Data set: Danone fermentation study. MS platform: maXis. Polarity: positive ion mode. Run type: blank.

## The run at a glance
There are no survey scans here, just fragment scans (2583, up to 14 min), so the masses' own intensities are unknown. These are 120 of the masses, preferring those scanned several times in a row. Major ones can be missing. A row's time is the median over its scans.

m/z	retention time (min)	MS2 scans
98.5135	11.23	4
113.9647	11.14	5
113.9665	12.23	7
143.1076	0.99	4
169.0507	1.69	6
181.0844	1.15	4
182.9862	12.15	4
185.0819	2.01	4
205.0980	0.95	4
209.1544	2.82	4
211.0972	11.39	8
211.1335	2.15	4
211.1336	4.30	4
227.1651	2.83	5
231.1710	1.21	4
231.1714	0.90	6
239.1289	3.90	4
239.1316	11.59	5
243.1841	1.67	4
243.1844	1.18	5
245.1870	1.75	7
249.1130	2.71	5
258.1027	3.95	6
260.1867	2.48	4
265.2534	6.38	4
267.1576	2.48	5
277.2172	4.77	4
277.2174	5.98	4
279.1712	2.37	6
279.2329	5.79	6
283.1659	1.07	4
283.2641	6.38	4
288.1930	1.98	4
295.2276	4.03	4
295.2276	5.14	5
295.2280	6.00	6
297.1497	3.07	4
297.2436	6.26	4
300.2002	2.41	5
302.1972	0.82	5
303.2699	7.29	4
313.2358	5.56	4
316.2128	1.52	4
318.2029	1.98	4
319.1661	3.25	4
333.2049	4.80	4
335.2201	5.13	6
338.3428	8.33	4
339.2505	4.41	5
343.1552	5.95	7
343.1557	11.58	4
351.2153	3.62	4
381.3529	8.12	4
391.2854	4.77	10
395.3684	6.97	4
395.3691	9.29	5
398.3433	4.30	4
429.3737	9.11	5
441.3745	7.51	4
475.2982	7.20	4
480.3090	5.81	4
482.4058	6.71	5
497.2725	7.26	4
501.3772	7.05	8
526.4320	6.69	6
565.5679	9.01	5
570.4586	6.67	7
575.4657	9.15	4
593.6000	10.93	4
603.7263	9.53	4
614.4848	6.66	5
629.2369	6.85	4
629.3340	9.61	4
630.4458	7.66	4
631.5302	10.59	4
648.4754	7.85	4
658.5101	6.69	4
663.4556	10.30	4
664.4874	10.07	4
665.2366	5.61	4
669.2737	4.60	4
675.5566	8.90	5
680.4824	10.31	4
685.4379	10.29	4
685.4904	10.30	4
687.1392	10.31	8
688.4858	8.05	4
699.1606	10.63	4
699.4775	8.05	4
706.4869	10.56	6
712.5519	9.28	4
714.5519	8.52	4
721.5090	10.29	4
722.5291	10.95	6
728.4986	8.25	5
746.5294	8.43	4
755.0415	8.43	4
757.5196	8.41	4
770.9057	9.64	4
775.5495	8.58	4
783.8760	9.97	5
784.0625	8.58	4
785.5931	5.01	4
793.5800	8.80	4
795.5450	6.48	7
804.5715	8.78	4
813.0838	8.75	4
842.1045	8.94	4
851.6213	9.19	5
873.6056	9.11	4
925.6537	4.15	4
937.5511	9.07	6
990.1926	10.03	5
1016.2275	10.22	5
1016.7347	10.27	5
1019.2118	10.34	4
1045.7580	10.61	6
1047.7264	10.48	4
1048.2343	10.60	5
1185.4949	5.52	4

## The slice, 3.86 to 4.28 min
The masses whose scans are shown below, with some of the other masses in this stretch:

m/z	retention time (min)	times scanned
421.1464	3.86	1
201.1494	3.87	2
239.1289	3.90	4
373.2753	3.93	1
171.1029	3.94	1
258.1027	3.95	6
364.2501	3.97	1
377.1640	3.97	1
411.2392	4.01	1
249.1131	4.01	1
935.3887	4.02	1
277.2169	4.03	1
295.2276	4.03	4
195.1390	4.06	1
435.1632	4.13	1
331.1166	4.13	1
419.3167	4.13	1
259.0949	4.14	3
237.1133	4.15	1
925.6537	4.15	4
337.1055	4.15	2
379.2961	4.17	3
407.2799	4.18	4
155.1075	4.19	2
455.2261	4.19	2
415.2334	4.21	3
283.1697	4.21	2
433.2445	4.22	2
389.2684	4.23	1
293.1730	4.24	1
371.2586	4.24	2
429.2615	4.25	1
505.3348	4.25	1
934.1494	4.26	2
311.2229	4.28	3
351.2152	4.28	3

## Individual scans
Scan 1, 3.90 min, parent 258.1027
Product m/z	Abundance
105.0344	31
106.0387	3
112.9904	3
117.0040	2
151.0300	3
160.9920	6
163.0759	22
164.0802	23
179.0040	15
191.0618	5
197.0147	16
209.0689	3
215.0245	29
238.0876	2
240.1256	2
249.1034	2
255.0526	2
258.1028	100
Probably not a sample metabolite as such: calcium adduct ion, CaC10H20NO4+. Confidence 0.52.

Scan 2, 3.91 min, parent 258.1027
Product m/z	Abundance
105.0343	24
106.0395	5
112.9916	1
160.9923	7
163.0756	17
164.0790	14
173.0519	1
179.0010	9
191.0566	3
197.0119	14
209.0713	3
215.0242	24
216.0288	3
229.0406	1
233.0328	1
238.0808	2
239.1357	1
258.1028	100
Probably not a sample metabolite as such: calcium adduct ion, CaC10H20NO4+. Confidence 0.52.

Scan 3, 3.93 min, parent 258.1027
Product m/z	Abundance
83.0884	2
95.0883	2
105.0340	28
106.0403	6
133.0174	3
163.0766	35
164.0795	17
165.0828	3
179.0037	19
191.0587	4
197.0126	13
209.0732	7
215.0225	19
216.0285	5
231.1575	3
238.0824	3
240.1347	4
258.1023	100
Probably not a sample metabolite as such: calcium adduct ion, CaC10H20NO4+. Confidence 0.52.

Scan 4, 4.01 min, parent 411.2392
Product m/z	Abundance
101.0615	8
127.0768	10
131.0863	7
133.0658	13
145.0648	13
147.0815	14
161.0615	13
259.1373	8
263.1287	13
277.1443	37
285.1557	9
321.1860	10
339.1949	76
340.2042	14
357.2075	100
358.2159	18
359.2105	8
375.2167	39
Ion C22H35O7+, likely [M+H]+ of C22H34O7; structure open. Confidence 0.96.
Peak formulas, by exact mass: m/z 127.0768 C7H11O2+ | m/z 131.0863 C10H11+ | m/z 133.0658 C9H9O+ | m/z 145.0648 C10H9O+ | m/z 147.0815 C10H11O+ | m/z 161.0615 C10H9O2+ | m/z 263.1287 C15H19O4+ | m/z 277.1443 C16H21O4+ | m/z 321.1860 C22H25O2+ | m/z 339.1949 C22H27O3+ | m/z 340.2042 C22H28O3+• | m/z 357.2075 C22H29O4+ | m/z 358.2159 C22H30O4+• | m/z 375.2167 C22H31O5+

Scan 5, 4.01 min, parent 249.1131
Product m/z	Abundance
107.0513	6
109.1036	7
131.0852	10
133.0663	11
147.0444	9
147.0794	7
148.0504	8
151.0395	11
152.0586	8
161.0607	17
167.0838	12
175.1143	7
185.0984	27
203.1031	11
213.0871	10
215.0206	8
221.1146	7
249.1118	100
Neutral losses: CH2O2 + H2O to 185.0984. No formula scored well. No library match.

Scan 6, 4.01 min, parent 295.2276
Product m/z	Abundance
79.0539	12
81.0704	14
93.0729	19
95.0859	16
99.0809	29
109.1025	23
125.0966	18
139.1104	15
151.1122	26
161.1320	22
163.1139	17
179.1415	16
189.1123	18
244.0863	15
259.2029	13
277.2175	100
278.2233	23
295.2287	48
Ion formula C18H31O3+; adduct and structure open. Confidence 1.00.
Peak formulas, by exact mass: m/z 79.0539 C6H7+ | m/z 81.0704 C6H9+ | m/z 95.0859 C7H11+ | m/z 99.0809 C6H11O+ | m/z 109.1025 C8H13+ | m/z 125.0966 C8H13O+ | m/z 151.1122 C10H15O+ | m/z 277.2175 C18H29O2+ | m/z 295.2287 precursor

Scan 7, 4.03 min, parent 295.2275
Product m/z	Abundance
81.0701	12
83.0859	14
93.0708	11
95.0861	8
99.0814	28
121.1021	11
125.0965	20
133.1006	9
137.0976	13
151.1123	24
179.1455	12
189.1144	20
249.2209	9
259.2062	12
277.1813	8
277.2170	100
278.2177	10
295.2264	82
Ion formula C18H31O3+; adduct and structure open. Confidence 1.00. Class: Fatty Acyls.
Peak formulas, by exact mass: m/z 81.0701 C6H9+ | m/z 83.0859 C6H11+ | m/z 93.0708 C7H9+ | m/z 95.0861 C7H11+ | m/z 99.0814 C6H11O+ | m/z 121.1021 C9H13+ | m/z 125.0965 C8H13O+ | m/z 137.0976 C9H13O+ | m/z 151.1123 C10H15O+ | m/z 249.2209 C17H29O+ | m/z 259.2062 C18H27O+ | m/z 277.2170 C18H29O2+ | m/z 295.2264 precursor

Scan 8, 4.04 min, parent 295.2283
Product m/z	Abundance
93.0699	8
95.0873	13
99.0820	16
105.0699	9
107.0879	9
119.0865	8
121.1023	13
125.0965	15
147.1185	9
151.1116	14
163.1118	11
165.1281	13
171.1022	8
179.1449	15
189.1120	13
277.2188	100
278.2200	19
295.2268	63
Ion formula C18H31O3+; adduct and structure open. Confidence 1.00.
Peak formulas, by exact mass: m/z 93.0699 C7H9+ | m/z 99.0820 C6H11O+ | m/z 105.0699 C8H9+ | m/z 119.0865 C9H11+ | m/z 121.1023 C9H13+ | m/z 125.0965 C8H13O+ | m/z 147.1185 C11H15+ | m/z 151.1116 C10H15O+ | m/z 163.1118 C11H15O+ | m/z 165.1281 C11H17O+ | m/z 171.1022 C9H15O3+ | m/z 179.1449 C12H19O+ | m/z 277.2188 C18H29O2+ | m/z 295.2268 precursor

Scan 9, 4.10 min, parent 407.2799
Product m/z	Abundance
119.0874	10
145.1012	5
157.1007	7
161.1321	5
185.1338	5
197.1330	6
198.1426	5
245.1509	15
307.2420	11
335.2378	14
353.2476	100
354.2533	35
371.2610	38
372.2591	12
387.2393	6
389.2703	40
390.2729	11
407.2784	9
Ion formula C24H39O5+; adduct and structure open. Confidence 1.00. Class: Steroids and steroid derivatives.
Peak formulas, by exact mass: m/z 145.1012 C11H13+ | m/z 185.1338 C14H17+ | m/z 197.1330 C15H17+ | m/z 307.2420 C23H31+ | m/z 335.2378 C24H31O+ | m/z 353.2476 C24H33O2+ | m/z 371.2610 C24H35O3+ | m/z 389.2703 C24H37O4+ | m/z 407.2784 precursor

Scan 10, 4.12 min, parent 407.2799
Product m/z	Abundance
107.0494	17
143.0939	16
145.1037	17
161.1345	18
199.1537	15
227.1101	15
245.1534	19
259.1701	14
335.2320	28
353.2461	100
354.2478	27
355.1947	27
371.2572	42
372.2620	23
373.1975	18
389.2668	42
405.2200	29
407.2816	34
Ion formula C24H39O5+; adduct and structure open. This scan alone may not settle the call.

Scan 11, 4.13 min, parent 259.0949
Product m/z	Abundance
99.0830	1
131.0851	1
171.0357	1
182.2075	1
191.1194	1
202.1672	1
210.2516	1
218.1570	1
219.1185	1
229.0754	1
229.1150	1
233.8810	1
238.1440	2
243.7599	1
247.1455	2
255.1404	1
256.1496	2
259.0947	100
Best ion formula, uncertain: C13H16NaO4+. This scan alone may not settle the call.

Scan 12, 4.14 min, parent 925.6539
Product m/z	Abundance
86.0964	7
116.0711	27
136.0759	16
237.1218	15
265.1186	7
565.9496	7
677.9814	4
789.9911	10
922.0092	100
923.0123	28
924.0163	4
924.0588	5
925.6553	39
Fragments with one fitting formula: 116.0711 C5H10NO2+, 86.0964 C5H12N+. No formula scored well. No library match.

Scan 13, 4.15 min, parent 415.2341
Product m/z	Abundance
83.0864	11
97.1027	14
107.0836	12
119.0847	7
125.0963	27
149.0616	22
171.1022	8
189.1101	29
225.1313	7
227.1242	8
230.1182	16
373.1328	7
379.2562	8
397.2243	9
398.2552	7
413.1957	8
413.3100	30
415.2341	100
Ion formula C21H35O8+; adduct and structure open. This scan alone may not settle the call.

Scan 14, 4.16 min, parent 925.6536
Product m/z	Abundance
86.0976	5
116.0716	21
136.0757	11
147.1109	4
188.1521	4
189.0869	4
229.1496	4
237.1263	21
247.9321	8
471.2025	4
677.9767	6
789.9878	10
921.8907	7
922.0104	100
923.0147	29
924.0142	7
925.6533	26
Fragments with one fitting formula: 116.0716 C5H10NO2+, 86.0976 C5H12N+. No formula scored well. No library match.

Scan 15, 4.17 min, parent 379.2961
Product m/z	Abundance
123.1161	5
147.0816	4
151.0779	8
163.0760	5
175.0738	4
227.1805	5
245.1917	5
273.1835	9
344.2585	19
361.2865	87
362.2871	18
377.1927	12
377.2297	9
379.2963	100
Ion formula C22H39N2O3+; adduct and structure open. This scan alone may not settle the call. Confidence 0.92.
Peak formulas, by exact mass: m/z 147.0816 C10H11O+ | m/z 163.0760 C10H11O2+ | m/z 245.1917 C17H25O+ | m/z 344.2585 C22H34NO2+ | m/z 361.2865 C22H37N2O2+ | m/z 379.2963 precursor

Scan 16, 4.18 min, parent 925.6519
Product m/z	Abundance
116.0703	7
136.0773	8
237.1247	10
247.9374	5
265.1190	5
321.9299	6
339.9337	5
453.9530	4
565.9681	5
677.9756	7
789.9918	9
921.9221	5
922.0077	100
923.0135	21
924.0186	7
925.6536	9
Fragments with one fitting formula: 136.0773 C8H10NO+, 116.0703 C5H10NO2+. No formula scored well. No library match.

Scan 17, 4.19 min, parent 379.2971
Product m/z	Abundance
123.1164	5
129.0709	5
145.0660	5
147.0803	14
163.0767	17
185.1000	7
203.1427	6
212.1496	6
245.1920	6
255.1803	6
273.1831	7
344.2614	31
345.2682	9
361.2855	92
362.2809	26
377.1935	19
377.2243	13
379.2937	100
Neutral losses: H2O + NH3 to 344.2614. Formula candidates: C22H39N2O3+, score 0.92. The first would be C22H38N2O3 as [M+H]+. If C22H39N2O3+: assigned product ions: 361.2855 C22H37N2O2+, 344.2614 C22H34NO2+, 245.1920 C17H25O+, 203.1427 C14H19O+, 163.0767 C10H11O2+, 147.0803 C10H11O+, 145.0660 C10H9O+, 129.0709 C10H9+, 123.1164 C9H15+. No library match.

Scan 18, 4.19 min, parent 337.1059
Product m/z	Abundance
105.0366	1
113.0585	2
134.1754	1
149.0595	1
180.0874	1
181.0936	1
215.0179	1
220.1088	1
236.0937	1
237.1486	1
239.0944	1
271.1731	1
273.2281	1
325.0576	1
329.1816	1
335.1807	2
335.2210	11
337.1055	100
Ion formula C18H18NaO5+; adduct and structure open. This ion alone may not settle the call.

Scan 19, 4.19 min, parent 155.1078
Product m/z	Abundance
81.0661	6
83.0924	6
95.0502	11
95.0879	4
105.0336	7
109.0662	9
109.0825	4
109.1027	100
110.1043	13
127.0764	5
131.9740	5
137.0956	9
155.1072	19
Ion C9H15O2+, likely [M+H]+ of C9H14O2; structure open. This scan alone may not settle the call. Confidence 0.91.
Peak formulas, by exact mass: m/z 95.0502 C6H7O+ | m/z 109.0662 C7H9O+ | m/z 109.1027 C8H13+ | m/z 127.0764 C7H11O2+ | m/z 155.1072 precursor
Ranked candidates for C9H14O2 [M+H]+: 4-methyl-2-propan-2-yl-2,3-dihydropyran-6-one, CC1=CC(=O)OC(C(C)C)C1 34% | 2-nonen-4-olide, CCCCCC1C=CC(=O)O1 14% | 2-butan-2-yl-2,3-dihydropyran-6-one, CCC(C)C1CC=CC(=O)O1 3% | 2-butyl-3-methyl-2H-furan-5-one, CCCCC1OC(=O)C=C1C 3% | 2-(3-methylcyclohexen-1-yl)acetic acid, CC1C=C(CC(=O)O)CCC1 3% | not listed 43%

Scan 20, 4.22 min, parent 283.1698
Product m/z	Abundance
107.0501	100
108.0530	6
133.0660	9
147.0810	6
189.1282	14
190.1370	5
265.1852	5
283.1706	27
Ion formula C19H23O2+; adduct and structure open. Confidence 1.00.
Peak formulas, by exact mass: m/z 107.0501 C7H7O+ | m/z 133.0660 C9H9O+ | m/z 147.0810 C10H11O+ | m/z 189.1282 C13H17O+ | m/z 283.1706 precursor
Ranked candidates for C19H24O3 [M+H-H2O]+: Centrolobol, Oc1ccc(CCCCC(O)CCc2ccc(O)cc2)cc1 10% | not listed 90%

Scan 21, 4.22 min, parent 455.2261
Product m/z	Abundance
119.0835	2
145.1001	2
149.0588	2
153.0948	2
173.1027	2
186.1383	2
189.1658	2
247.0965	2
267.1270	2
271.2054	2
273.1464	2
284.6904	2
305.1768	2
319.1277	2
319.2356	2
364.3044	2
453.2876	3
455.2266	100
Best ion formula, uncertain: C21H36NaO9+. This scan alone may not settle the call.

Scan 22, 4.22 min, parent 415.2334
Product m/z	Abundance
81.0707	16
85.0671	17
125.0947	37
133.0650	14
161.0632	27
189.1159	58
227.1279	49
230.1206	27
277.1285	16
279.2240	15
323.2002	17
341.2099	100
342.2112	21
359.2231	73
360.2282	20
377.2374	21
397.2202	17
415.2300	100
Fragments with one fitting formula: 81.0707 C6H9+. No formula scored well. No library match.

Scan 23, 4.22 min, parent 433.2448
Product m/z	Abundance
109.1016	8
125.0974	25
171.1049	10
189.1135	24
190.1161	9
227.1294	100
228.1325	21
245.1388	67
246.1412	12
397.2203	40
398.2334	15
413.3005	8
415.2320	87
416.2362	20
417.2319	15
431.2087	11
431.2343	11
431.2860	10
Best ion formula, uncertain: C21H37O9+.
Peak formulas, by exact mass: m/z 109.1016 C8H13+ | m/z 125.0974 C8H13O+ | m/z 189.1135 C9H17O4+ | m/z 227.1294 C12H19O4+ | m/z 245.1388 C12H21O5+ | m/z 398.2334 C21H34O7+• | m/z 415.2320 C21H35O8+

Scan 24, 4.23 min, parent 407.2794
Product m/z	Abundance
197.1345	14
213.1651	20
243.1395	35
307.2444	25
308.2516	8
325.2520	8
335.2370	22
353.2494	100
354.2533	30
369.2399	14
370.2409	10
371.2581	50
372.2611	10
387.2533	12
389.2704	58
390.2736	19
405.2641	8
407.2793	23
Level 3: C24H38O5 | [M+H]+ | 3-alpha-7-beta-12-keto or isomer | CC(CCC(=O)O)C1CCC2C3C(O)CC4CC(O)CCC4(C)C3CC(=O)C12C. Belongs to Lipids and lipid-like molecules / Steroids and steroid derivatives.
Peak formulas, by exact mass: m/z 197.1345 C15H17+ | m/z 213.1651 C16H21+ | m/z 307.2444 C23H31+ | m/z 325.2520 C23H33O+ | m/z 335.2370 C24H31O+ | m/z 353.2494 C24H33O2+ | m/z 371.2581 C24H35O3+ | m/z 389.2704 C24H37O4+ | m/z 407.2793 precursor

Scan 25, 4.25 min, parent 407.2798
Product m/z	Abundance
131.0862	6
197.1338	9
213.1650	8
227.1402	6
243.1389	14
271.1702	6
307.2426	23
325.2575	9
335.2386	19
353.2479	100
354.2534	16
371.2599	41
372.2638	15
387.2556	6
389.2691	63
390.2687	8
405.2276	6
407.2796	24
[M+H]+ of C24H38O5. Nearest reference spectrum 3-alpha-7-beta-12-keto, CC(CCC(=O)O)C1CCC2C3C(O)CC4CC(O)CCC4(C)C3CC(=O)C12C; the fit is partial, so an isomer is as likely. The isomer 7-Ketodeoxycholic acid (CC(CCC(=O)O)C1CCC2C3C(=O)CC4CC(O)CCC4(C)C3CC(O)C12C) fits about as well. Belongs to Lipids and lipid-like molecules > Steroids and steroid derivatives.
Peak formulas, by exact mass: m/z 131.0862 C10H11+ | m/z 197.1338 C15H17+ | m/z 213.1650 C16H21+ | m/z 307.2426 C23H31+ | m/z 335.2386 C24H31O+ | m/z 353.2479 C24H33O2+ | m/z 371.2599 C24H35O3+ | m/z 389.2691 C24H37O4+ | m/z 407.2796 precursor

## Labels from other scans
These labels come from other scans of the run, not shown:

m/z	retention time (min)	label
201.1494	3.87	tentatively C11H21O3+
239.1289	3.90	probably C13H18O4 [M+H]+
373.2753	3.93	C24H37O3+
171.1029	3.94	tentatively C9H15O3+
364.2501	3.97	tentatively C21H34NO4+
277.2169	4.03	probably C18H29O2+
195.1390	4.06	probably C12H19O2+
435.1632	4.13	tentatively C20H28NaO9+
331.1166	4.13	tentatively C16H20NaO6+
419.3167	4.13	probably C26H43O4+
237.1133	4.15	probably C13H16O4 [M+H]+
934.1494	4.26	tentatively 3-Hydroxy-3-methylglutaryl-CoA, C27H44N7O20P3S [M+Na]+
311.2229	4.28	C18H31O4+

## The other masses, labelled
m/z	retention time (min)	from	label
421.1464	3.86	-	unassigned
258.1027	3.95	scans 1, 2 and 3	probably a calcium adduct ion
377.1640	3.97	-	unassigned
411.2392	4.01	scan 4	probably C22H34O7 [M+H]+
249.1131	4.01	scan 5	unassigned
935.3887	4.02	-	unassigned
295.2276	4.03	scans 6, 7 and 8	C18H31O3+
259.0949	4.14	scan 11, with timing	probably [M+Na]+ of the molecule that gives 237.1133 (C13H16O4)
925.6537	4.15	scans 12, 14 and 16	unassigned
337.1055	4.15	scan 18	probably C18H18NaO5+
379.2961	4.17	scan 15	probably C22H39N2O3+
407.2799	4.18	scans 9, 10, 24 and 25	tentatively 3-alpha-7-beta-12-keto or an isomer, C24H38O5 [M+H]+
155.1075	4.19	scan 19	probably C9H14O2 [M+H]+
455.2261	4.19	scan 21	tentatively C21H36NaO9+
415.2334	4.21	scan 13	probably C21H35O8+
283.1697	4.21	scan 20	C19H23O2+
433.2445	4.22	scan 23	tentatively C21H37O9+
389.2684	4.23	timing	probably [M+H-H2O]+ of the molecule that gives 407.2799 (tentatively 3-alpha-7-beta-12-keto or an isomer)
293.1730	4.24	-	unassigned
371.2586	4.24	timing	probably [M+H-2H2O]+ of the molecule that gives 407.2799 (tentatively 3-alpha-7-beta-12-keto or an isomer)
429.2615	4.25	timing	probably [M+Na]+ of the molecule that gives 407.2799 (tentatively 3-alpha-7-beta-12-keto or an isomer)
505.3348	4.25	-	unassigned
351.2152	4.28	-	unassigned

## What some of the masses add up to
- At 4.15 min, 2 masses probably come from one molecule, C13H16O4: 237.1133 [M+H]+ and 259.0949 [M+Na]+.
- At 4.18 min, 4 masses probably come from one molecule, tentatively 3-alpha-7-beta-12-keto or an isomer (C24H38O5): 407.2799 [M+H]+, 429.2615 [M+Na]+, 389.2684 [M+H-H2O]+ and 371.2586 [M+H-2H2O]+.